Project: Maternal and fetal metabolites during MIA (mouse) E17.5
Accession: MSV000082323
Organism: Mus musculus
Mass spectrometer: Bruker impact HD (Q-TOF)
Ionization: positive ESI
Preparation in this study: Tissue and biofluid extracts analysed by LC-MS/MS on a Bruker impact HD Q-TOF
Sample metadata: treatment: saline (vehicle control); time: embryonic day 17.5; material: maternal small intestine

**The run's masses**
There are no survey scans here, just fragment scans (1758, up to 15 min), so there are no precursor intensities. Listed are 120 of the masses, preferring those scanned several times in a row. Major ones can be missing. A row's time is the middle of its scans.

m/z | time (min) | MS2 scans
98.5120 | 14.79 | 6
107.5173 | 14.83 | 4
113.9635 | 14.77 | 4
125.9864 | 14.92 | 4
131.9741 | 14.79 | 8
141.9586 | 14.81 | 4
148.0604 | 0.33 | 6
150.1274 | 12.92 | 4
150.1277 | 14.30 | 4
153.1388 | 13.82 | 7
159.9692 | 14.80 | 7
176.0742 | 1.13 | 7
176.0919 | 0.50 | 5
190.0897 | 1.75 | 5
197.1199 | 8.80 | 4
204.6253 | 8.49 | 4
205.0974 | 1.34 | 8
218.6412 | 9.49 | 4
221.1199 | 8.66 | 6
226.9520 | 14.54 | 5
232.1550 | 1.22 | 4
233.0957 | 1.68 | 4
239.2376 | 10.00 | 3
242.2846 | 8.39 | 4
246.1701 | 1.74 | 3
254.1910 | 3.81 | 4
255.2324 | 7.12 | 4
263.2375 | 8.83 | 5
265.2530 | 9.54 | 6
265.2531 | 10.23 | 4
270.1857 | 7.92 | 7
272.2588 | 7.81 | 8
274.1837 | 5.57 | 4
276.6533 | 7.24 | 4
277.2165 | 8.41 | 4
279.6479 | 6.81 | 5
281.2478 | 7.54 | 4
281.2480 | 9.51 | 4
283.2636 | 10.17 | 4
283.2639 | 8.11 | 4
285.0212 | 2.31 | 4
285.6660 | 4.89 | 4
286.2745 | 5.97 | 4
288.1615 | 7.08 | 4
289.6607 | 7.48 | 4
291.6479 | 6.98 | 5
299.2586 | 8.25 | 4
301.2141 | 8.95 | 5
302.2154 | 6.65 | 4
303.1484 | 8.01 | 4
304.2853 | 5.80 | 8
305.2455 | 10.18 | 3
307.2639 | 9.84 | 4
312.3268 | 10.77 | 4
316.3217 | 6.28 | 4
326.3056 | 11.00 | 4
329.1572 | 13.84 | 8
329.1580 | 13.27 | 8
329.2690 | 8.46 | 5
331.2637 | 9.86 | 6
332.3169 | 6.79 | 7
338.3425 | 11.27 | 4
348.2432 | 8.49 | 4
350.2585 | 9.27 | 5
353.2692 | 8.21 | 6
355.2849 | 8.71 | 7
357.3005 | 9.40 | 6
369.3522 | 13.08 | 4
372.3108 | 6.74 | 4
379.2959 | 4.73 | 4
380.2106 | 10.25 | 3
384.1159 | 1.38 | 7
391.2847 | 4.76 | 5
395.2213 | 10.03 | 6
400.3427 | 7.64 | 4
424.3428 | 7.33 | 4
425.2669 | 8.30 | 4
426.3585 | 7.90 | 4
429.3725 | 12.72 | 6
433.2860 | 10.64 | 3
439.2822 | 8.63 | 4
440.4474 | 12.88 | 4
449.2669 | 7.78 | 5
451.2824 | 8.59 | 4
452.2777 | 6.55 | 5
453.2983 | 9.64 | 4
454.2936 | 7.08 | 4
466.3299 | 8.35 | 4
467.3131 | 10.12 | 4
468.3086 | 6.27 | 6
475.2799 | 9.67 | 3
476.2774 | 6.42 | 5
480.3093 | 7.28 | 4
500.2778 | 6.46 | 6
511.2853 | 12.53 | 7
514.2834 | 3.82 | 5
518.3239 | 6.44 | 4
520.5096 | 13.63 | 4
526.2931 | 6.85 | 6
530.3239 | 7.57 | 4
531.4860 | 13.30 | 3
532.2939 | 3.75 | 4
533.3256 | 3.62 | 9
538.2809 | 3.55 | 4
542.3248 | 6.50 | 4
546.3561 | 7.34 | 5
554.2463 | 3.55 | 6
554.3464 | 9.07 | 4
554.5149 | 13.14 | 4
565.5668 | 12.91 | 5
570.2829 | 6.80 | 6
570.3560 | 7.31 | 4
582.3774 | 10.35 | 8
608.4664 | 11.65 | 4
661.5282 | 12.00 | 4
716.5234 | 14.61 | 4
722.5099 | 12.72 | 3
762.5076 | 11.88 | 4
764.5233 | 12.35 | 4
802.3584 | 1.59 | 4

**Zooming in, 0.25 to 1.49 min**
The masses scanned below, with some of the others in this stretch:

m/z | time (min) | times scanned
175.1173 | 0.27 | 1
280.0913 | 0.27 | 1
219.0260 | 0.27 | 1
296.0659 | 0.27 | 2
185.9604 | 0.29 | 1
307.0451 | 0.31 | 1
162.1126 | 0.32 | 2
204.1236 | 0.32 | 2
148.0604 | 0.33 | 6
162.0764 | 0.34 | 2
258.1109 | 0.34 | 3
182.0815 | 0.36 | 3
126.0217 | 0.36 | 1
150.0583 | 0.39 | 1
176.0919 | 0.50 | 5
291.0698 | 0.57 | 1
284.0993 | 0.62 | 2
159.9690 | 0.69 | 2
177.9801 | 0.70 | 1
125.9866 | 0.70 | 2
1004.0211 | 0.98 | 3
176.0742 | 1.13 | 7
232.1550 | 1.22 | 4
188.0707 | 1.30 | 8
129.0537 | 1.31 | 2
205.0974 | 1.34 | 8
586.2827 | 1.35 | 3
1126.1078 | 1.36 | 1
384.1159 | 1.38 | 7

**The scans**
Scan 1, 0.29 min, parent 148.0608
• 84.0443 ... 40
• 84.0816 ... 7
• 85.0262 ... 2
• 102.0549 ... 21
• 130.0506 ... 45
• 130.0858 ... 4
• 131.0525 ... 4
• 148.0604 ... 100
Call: [M+H]+, C5H9NO4, NC(CCC(=O)O)C(=O)O, glutamic acid [level 2] Isomers are not excluded.
Peaks:
- m/z 84.0443 C4H6NO+ (loss of CH2O2 + H2O)
- m/z 102.0549 C4H8NO2+ (loss of CH2O2)
- m/z 130.0506 C5H8NO3+ (loss of H2O)
- m/z 148.0604 C5H10NO4+ precursor

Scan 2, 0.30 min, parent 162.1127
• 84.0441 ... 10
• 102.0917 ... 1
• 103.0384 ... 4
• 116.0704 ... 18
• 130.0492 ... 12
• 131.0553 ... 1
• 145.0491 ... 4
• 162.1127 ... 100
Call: Ion formula C7H16NO3+; adduct and structure open.
Peaks:
- m/z 84.0441 C4H6NO+
- m/z 102.0917 C5H12NO+ (loss of C2H4O2)
- m/z 103.0384 C4H7O3+ (loss of C3H9N)
- m/z 116.0704 C5H10NO2+ (loss of C2H6O)
- m/z 162.1127 C7H16NO3+ precursor

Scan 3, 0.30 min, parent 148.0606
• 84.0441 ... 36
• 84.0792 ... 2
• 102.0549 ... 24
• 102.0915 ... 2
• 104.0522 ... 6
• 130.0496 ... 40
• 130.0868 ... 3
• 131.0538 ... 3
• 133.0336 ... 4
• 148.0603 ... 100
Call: glutamic acid, NC(CCC(=O)O)C(=O)O; C5H9NO4, [M+H]+. No standard was run. Class: Carboxylic acids and derivatives.
Candidates for C5H9NO4 [M+H]+, with the chance of each:
- glutamic acid, NC(CCC(=O)O)C(=O)O, p=95%
- not listed, p=5%
Peaks:
- m/z 84.0441 C4H6NO+ (loss of CH2O2 + H2O)
- m/z 102.0549 C4H8NO2+ (loss of CH2O2)
- m/z 130.0496 C5H8NO3+ (loss of H2O)
- m/z 148.0603 C5H10NO4+ precursor

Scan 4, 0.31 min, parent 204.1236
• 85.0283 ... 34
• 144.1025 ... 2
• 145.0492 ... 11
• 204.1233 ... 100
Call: Ion formula C9H18NO4+; adduct and structure open.
Peaks:
- m/z 85.0283 C4H5O2+
- m/z 144.1025 C7H14NO2+ (loss of C2H4O2)
- m/z 145.0492 C6H9O4+ (loss of C3H9N)
- m/z 204.1233 C9H18NO4+ precursor

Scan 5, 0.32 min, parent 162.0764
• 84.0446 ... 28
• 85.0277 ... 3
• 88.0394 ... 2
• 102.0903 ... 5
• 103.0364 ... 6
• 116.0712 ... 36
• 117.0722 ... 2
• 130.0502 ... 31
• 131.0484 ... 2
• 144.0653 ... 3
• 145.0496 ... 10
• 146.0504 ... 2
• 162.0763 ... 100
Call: C6H12NO4+; most likely C6H11NO4 as [M+H]+. No structure assigned. Class: Carboxylic acids and derivatives.
Peaks:
- m/z 84.0446 C4H6NO+ (loss of C2H6O3)
- m/z 85.0277 C4H5O2+ (loss of C2H7NO2)
- m/z 88.0394 C3H6NO2+ (loss of C3H6O2)
- m/z 116.0712 C5H10NO2+ (loss of CH2O2)
- m/z 130.0502 C5H8NO3+ (loss of CH4O)
- m/z 144.0653 C6H10NO3+ (loss of H2O)
- m/z 145.0496 C6H9O4+ (loss of NH3)
- m/z 162.0763 C6H12NO4+ precursor

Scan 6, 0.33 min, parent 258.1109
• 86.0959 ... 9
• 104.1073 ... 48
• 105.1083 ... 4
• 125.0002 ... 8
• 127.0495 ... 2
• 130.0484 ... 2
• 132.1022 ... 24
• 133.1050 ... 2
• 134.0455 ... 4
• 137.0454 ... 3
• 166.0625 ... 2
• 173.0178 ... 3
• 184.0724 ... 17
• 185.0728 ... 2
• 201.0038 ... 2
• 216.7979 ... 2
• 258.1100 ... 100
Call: Ion formula C8H21NO6P+; adduct and structure open. Class: Glycerophospholipids.
Peaks:
- m/z 86.0959 C5H12N+
- m/z 104.1073 C5H14NO+
- m/z 125.0002 C2H6O4P+
- m/z 132.1022 C6H14NO2+
- m/z 166.0625 C5H13NO3P+ (loss of C3H8O3)
- m/z 184.0724 C5H15NO4P+ (loss of C3H6O2)
- m/z 258.1100 C8H21NO6P+ precursor

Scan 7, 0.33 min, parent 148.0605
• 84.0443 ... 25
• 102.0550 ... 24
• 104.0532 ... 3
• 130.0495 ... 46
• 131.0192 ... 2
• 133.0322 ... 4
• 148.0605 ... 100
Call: glutamic acid, NC(CCC(=O)O)C(=O)O; C5H9NO4, [M+H]+. No standard was run. Class: Carboxylic acids and derivatives.
Candidates for C5H9NO4 [M+H]+, with the chance of each:
- glutamic acid, NC(CCC(=O)O)C(=O)O, p=90%
- not listed, p=10%
Peaks:
- m/z 84.0443 C4H6NO+ (loss of CH2O2 + H2O)
- m/z 102.0550 C4H8NO2+ (loss of CH2O2)
- m/z 130.0495 C5H8NO3+ (loss of H2O)
- m/z 148.0605 C5H10NO4+ precursor

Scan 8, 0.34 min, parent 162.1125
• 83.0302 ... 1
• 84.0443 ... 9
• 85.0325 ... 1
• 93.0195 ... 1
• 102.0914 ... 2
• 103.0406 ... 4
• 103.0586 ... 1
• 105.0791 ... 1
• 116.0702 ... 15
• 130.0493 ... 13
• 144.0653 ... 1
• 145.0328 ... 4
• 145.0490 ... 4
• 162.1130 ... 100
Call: Ion formula C7H16NO3+; adduct and structure open.
Peaks:
- m/z 84.0443 C4H6NO+
- m/z 102.0914 C5H12NO+ (loss of C2H4O2)
- m/z 116.0702 C5H10NO2+ (loss of C2H6O)
- m/z 162.1130 C7H16NO3+ precursor

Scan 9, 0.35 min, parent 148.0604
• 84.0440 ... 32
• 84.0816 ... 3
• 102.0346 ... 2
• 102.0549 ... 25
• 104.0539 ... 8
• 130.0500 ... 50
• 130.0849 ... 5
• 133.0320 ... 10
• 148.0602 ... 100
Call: glutamic acid, NC(CCC(=O)O)C(=O)O; C5H9NO4, [M+H]+. No standard was run. Class: Carboxylic acids and derivatives.
Candidates for C5H9NO4 [M+H]+, with the chance of each:
- glutamic acid, NC(CCC(=O)O)C(=O)O, p=94%
- not listed, p=6%
Peaks:
- m/z 84.0440 C4H6NO+ (loss of CH2O2 + H2O)
- m/z 102.0549 C4H8NO2+ (loss of CH2O2)
- m/z 130.0500 C5H8NO3+ (loss of H2O)
- m/z 148.0602 C5H10NO4+ precursor

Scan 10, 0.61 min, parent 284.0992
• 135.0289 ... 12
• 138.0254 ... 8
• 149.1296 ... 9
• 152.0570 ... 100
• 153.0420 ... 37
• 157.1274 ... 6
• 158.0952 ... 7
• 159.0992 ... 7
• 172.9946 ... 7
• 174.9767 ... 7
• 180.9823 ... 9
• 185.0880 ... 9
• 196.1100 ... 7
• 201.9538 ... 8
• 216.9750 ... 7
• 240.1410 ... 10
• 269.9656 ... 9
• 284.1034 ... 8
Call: C10H14N5O5+; most likely C10H13N5O5 as [M+H]+. No structure assigned.
Candidates for C10H13N5O5 [M+H]+, with the chance of each:
- Guanosine, Nc1nc2c(ncn2C2OC(CO)C(O)C2O)c(=O)[nH]1, p=34%
- Crotonoside, Nc1nc(O)nc2c1ncn2C1OC(CO)C(O)C1O, p=8%
- Nc1nc2c(ncn2C2(O)C(O)COC2CO)c(=O)[nH]1, p=3%
- 7-beta-Ribofuranosylguanine, Nc1nc2ncn(C3OC(CO)C(O)C3O)c2c(=O)[nH]1, p=3%
- not listed, p=52%
Peaks:
- m/z 135.0289 C4H7O5+
- m/z 152.0570 C5H6N5O+
- m/z 153.0420 C7H7NO3+•

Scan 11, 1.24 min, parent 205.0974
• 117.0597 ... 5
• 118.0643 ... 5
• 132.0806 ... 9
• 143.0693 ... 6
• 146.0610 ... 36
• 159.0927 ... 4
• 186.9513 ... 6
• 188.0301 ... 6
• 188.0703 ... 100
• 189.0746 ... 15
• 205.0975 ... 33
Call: [M+H]+ of C11H12N2O2, probably Tryptophan, NC(Cc1c[nH]c2ccccc12)C(=O)O. Class: Indoles and derivatives. This scan alone may not settle the call.
Candidates for C11H12N2O2 [M+H]+, with the chance of each:
- Tryptophan, NC(Cc1c[nH]c2ccccc12)C(=O)O, p=87%
- not listed, p=13%
Peaks:
- m/z 118.0643 C8H8N+ from *c1c[nH]c2ccccc12
- m/z 132.0806 C9H10N+ from *Cc1c[nH]c2ccccc12
- m/z 188.0703 C11H10NO2+ (loss of NH3)
- m/z 205.0975 C11H13N2O2+ precursor

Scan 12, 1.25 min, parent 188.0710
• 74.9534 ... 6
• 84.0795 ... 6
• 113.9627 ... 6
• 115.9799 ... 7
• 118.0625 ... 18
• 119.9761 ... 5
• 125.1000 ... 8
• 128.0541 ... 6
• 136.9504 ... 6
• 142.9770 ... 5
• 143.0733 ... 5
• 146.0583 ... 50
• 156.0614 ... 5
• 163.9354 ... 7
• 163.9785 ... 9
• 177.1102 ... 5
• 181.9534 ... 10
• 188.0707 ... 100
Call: Elutes with scan 11, and together they fit one molecule, C11H12N2O2, as [M+H]+ there and [M+H-NH3]+ here. The ion is then C11H10NO2+.

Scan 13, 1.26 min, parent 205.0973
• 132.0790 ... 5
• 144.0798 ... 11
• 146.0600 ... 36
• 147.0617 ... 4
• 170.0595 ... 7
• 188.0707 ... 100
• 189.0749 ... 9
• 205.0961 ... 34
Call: [M+H]+, C11H12N2O2, NC(Cc1c[nH]c2ccccc12)C(=O)O, Tryptophan [level 2] Alternative with the same formula: O=C(O)CNCc1c[nH]c2ccccc12. Compound class: Organoheterocyclic compounds / Indoles and derivatives.
Peaks:
- m/z 144.0798 C10H10N+ (loss of CH3NO2)
- m/z 146.0600 C9H8NO+ (loss of C2H5NO)
- m/z 170.0595 C11H8NO+ (loss of H2O + NH3)
- m/z 188.0707 C11H10NO2+ (loss of NH3)
- m/z 205.0961 C11H13N2O2+ precursor

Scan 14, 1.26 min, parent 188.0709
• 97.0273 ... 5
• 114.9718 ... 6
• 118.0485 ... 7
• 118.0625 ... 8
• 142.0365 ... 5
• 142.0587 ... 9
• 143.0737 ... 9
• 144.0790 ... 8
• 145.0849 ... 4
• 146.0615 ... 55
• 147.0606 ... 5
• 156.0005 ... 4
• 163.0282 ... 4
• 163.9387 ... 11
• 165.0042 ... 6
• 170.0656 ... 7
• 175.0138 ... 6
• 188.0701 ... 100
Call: Appears at about the same time as scan 11, and together they fit one molecule, C11H12N2O2, as [M+H]+ there and [M+H-NH3]+ here. So this ion is probably C11H10NO2+.

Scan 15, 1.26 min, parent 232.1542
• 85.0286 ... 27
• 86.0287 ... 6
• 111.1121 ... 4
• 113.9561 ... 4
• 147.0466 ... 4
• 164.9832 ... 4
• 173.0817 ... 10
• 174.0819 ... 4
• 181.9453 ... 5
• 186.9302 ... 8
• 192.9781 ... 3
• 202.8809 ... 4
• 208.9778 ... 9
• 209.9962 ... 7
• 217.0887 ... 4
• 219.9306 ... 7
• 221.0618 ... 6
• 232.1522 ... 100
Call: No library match. No formula scored well. Mass differences fit C3H9N to 173.0817. Small ions: 173.0817 C9H9N4+, 85.0286 C4H5O2+.

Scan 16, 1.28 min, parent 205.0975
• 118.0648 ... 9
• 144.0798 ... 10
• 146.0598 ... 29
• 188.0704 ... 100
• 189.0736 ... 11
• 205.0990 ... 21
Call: [M+H]+, C11H12N2O2, NC(Cc1c[nH]c2ccccc12)C(=O)O, Tryptophan [level 2] Could also be O=C(O)CNCc1c[nH]c2ccccc12. Class: Organoheterocyclic compounds / Indoles and derivatives.
Peaks:
- m/z 118.0648 C8H8N+ (loss of C3H5NO2)
- m/z 144.0798 C10H10N+ (loss of CH3NO2)
- m/z 146.0598 C9H8NO+ (loss of C2H5NO)
- m/z 188.0704 C11H10NO2+ (loss of NH3)
- m/z 205.0990 C11H13N2O2+ precursor

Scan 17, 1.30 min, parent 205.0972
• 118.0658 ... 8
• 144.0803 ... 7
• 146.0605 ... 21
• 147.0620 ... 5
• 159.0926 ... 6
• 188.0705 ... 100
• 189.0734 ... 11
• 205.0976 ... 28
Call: Tryptophan, C11H12N2O2, [M+H]+, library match (level 2). SMILES NC(Cc1c[nH]c2ccccc12)C(=O)O Ambiguous: O=C(O)CNCc1c[nH]c2ccccc12 fits too.
Peaks:
- m/z 118.0658 C8H8N+ (loss of C3H5NO2)
- m/z 144.0803 C10H10N+ (loss of CH3NO2)
- m/z 146.0605 C9H8NO+ (loss of C2H5NO)
- m/z 188.0705 C11H10NO2+ (loss of NH3)
- m/z 205.0976 C11H13N2O2+ precursor

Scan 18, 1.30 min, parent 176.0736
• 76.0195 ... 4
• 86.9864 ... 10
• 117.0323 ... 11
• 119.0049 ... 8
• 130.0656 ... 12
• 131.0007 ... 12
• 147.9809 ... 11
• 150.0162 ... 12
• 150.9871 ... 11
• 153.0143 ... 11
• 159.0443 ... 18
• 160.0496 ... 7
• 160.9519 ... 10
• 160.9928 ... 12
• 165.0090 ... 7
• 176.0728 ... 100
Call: Ion formula probably C7H14NO2S+. This scan alone may not settle the call.

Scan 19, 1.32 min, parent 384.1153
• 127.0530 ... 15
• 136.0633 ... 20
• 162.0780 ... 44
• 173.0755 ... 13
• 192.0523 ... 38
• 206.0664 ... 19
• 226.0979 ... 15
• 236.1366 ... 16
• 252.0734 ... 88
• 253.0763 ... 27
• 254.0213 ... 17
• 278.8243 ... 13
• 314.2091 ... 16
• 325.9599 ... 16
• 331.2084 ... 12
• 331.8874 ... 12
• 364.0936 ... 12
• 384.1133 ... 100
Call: Tentatively S-N6-succinyladenosine, O=C(O)CC(Nc1ncnc2c1ncn2C1OC(CO)C(O)C1O)C(=O)O (C14H17N5O8, [M+H]+). Class: Purine nucleosides.
Candidates for C14H17N5O8 [M+H]+, with the chance of each:
- S-N6-succinyladenosine, O=C(O)CC(Nc1ncnc2c1ncn2C1OC(CO)C(O)C1O)C(=O)O, p=53%
- not listed, p=47%
Peaks:
- m/z 136.0633 C7H8N2O+•
- m/z 162.0780 C7H8N5+
- m/z 192.0523 C7H6N5O2+
- m/z 226.0979 C13H12N3O+
- m/z 252.0734 C9H10N5O4+
- m/z 384.1133 C14H18N5O8+ precursor

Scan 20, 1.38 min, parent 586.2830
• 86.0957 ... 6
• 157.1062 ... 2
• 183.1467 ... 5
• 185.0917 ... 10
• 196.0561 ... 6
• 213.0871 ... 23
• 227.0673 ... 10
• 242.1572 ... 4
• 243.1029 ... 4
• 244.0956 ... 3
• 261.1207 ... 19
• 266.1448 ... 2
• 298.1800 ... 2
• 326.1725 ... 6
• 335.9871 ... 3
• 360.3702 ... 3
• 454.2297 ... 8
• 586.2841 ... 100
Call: Ion formula probably C24H40N7O10+.
Candidates for C24H39N7O10 [M+H]+, with the chance of each:
- CC(C)CC(N)C(=O)N1CCCC1C(=O)NC(CC(=O)O)C(=O)NC(CC(N)=O)C(=O)NC(CCC(N)=O)C(=O)O (in silico), p=9%
- CCC(C)C(NC(=O)C(N)CCC(N)=O)C(=O)NC(CC(=O)O)C(=O)N1CCCC1C(=O)NC(CC(N)=O)C(=O)O, p=8%
- not listed, p=83%
Peaks:
- m/z 86.0957 C5H12N+
- m/z 185.0917 C8H13N2O3+
- m/z 196.0561 C4H10N3O6+
- m/z 213.0871 C9H13N2O4+
- m/z 227.0673 C10H7N6O+
- m/z 244.0956 C12H12N4O2+•
- m/z 266.1448 C8H20N5O5+
- m/z 298.1800 C19H24NO2+
- m/z 326.1725 C17H26O6+•
- m/z 454.2297 C20H32N5O7+
- m/z 586.2841 C24H40N7O10+ precursor

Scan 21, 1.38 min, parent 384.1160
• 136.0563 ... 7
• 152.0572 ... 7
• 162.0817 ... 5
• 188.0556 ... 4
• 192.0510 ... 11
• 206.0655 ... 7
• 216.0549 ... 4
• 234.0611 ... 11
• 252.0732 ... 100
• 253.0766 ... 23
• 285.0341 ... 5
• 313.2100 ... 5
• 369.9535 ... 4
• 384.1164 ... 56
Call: Tentatively S-N6-succinyladenosine, O=C(O)CC(Nc1ncnc2c1ncn2C1OC(CO)C(O)C1O)C(=O)O (C14H17N5O8, [M+H]+).
Candidates for C14H17N5O8 [M+H]+, with the chance of each:
- S-N6-succinyladenosine, O=C(O)CC(Nc1ncnc2c1ncn2C1OC(CO)C(O)C1O)C(=O)O, p=66%
- not listed, p=34%
Peaks:
- m/z 152.0572 C5H6N5O+
- m/z 206.0655 C7H12NO6+
- m/z 252.0732 C9H10N5O4+
- m/z 384.1164 C14H18N5O8+ precursor

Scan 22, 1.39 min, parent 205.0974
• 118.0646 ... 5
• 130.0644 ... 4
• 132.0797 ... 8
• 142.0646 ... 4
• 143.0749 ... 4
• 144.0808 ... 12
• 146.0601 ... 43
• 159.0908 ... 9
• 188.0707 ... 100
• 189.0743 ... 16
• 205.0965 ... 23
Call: [M+H]+ of Tryptophan (C11H12N2O2); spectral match. NC(Cc1c[nH]c2ccccc12)C(=O)O The spectrum does not separate it from O=C(O)CNCc1c[nH]c2ccccc12. Compound class: Indoles and derivatives.
Peaks:
- m/z 118.0646 C8H8N+ (loss of C3H5NO2)
- m/z 130.0644 C9H8N+ (loss of C2H5NO2)
- m/z 132.0797 C9H10N+ (loss of C2H3NO2)
- m/z 142.0646 C10H8N+ (loss of CH5NO2)
- m/z 144.0808 C10H10N+ (loss of CH3NO2)
- m/z 146.0601 C9H8NO+ (loss of C2H5NO)
- m/z 159.0908 C10H11N2+ (loss of CH2O2)
- m/z 188.0707 C11H10NO2+ (loss of NH3)
- m/z 205.0965 C11H13N2O2+ precursor

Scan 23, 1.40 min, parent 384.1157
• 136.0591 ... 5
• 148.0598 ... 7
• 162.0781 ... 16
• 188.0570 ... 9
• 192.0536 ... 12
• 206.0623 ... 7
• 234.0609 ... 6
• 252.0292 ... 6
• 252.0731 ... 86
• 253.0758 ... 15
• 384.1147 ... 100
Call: S-N6-succinyladenosine, O=C(O)CC(Nc1ncnc2c1ncn2C1OC(CO)C(O)C1O)C(=O)O; C14H17N5O8, [M+H]+. No standard was run. Class: Purine nucleosides.
Candidates for C14H17N5O8 [M+H]+, with the chance of each:
- S-N6-succinyladenosine, O=C(O)CC(Nc1ncnc2c1ncn2C1OC(CO)C(O)C1O)C(=O)O, p=92%
- not listed, p=8%
Peaks:
- m/z 148.0598 C5H10NO4+
- m/z 162.0781 C7H8N5+
- m/z 188.0570 C8H6N5O+
- m/z 192.0536 C9H8N2O3+•
- m/z 234.0609 C8H12NO7+
- m/z 252.0731 C9H10N5O4+ from *n1cnc2c(NC(CC(=O)O)C(=O)O)ncnc21
- m/z 384.1147 C14H18N5O8+ precursor

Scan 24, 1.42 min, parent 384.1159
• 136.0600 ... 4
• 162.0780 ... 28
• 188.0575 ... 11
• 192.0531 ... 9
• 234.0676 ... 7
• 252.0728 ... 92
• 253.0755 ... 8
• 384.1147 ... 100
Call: S-N6-succinyladenosine, O=C(O)CC(Nc1ncnc2c1ncn2C1OC(CO)C(O)C1O)C(=O)O; C14H17N5O8, [M+H]+. No standard was run. Class: Purine nucleosides.
Candidates for C14H17N5O8 [M+H]+, with the chance of each:
- S-N6-succinyladenosine, O=C(O)CC(Nc1ncnc2c1ncn2C1OC(CO)C(O)C1O)C(=O)O, p=93%
- not listed, p=7%
Peaks:
- m/z 136.0600 C4H10NO4+
- m/z 162.0780 C7H8N5+
- m/z 188.0575 C8H6N5O+
- m/z 252.0728 C9H10N5O4+ from *n1cnc2c(NC(CC(=O)O)C(=O)O)ncnc21
- m/z 384.1147 C14H18N5O8+ precursor

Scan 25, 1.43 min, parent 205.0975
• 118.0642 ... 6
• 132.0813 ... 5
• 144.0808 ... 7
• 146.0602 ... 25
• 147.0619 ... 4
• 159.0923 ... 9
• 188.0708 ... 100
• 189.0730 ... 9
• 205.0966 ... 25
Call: C11H12N2O2, seen as [M+H]+. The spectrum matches Tryptophan, NC(Cc1c[nH]c2ccccc12)C(=O)O (MSI level 2). Alternative with the same formula: O=C(O)CNCc1c[nH]c2ccccc12. Belongs to Indoles and derivatives.
Peaks:
- m/z 118.0642 C8H8N+ (loss of C3H5NO2)
- m/z 132.0813 C9H10N+ (loss of C2H3NO2)
- m/z 144.0808 C10H10N+ (loss of CH3NO2)
- m/z 146.0602 C9H8NO+ (loss of C2H5NO)
- m/z 159.0923 C10H11N2+ (loss of CH2O2)
- m/z 188.0708 C11H10NO2+ (loss of NH3)
- m/z 205.0966 C11H13N2O2+ precursor

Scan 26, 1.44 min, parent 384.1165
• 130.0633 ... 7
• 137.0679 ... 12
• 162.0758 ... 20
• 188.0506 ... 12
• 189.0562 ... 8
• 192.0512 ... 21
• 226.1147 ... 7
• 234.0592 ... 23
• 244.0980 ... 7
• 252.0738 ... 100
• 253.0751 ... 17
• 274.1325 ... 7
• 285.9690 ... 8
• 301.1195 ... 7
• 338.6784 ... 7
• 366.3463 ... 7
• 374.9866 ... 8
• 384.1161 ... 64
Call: Tentatively S-N6-succinyladenosine, O=C(O)CC(Nc1ncnc2c1ncn2C1OC(CO)C(O)C1O)C(=O)O (C14H17N5O8, [M+H]+). This scan alone may not settle the call.
Candidates for C14H17N5O8 [M+H]+, with the chance of each:
- S-N6-succinyladenosine, O=C(O)CC(Nc1ncnc2c1ncn2C1OC(CO)C(O)C1O)C(=O)O, p=57%
- not listed, p=43%
Peaks:
- m/z 162.0758 C6H12NO4+
- m/z 234.0592 C6H10N4O6+•
- m/z 252.0738 C11H12N2O5+•
- m/z 384.1161 C14H18N5O8+ precursor

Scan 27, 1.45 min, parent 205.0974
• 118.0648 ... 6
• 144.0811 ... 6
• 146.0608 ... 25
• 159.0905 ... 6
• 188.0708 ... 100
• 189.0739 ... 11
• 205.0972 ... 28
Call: [M+H]+ of Tryptophan (C11H12N2O2); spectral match. c1cccc2[nH]cc(CC(N)C(=O)O)c12 The isomer O=C(O)CNCc1c[nH]c2ccccc12 fits about as well. Belongs to Organoheterocyclic compounds / Indoles and derivatives.
Peaks:
- m/z 118.0648 C8H8N+ (loss of C3H5NO2)
- m/z 144.0811 C10H10N+ (loss of CH3NO2)
- m/z 146.0608 C9H8NO+ (loss of C2H5NO)
- m/z 188.0708 C11H10NO2+ (loss of NH3)
- m/z 205.0972 C11H13N2O2+ precursor

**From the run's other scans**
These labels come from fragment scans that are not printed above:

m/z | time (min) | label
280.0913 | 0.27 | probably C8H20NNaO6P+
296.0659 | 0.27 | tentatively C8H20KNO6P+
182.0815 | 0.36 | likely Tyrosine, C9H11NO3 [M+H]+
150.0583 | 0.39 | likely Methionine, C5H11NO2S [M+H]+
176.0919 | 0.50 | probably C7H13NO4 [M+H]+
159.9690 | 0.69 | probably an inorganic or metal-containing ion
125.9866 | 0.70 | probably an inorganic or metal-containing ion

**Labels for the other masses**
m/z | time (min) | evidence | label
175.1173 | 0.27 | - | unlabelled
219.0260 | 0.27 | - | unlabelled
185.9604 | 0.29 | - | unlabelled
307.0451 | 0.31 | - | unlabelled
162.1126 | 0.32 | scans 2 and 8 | C7H16NO3+
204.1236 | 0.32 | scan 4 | C9H18NO4+
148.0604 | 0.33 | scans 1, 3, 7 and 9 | putatively glutamic acid, C5H9NO4 [M+H]+
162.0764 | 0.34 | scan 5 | probably C6H11NO4 [M+H]+
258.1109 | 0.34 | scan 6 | C8H21NO6P+
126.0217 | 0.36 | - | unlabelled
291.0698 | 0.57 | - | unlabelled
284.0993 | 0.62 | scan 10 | probably C10H13N5O5 [M+H]+
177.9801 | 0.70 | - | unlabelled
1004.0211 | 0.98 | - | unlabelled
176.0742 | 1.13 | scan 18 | tentatively C7H14NO2S+
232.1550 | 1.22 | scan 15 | unlabelled
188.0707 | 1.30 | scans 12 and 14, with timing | probably [M+H-NH3]+ of the molecule that gives 205.0974 (likely Tryptophan)
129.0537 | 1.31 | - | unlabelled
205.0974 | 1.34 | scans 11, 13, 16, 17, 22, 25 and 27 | likely Tryptophan, C11H12N2O2 [M+H]+
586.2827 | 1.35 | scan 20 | tentatively C24H40N7O10+
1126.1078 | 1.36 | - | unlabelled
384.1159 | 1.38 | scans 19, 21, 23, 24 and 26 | S-N6-succinyladenosine, C14H17N5O8 [M+H]+

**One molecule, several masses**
- At 1.34 min, 2 masses probably come from one molecule, likely Tryptophan (C11H12N2O2): 205.0974 [M+H]+ and 188.0707 [M+H-NH3]+.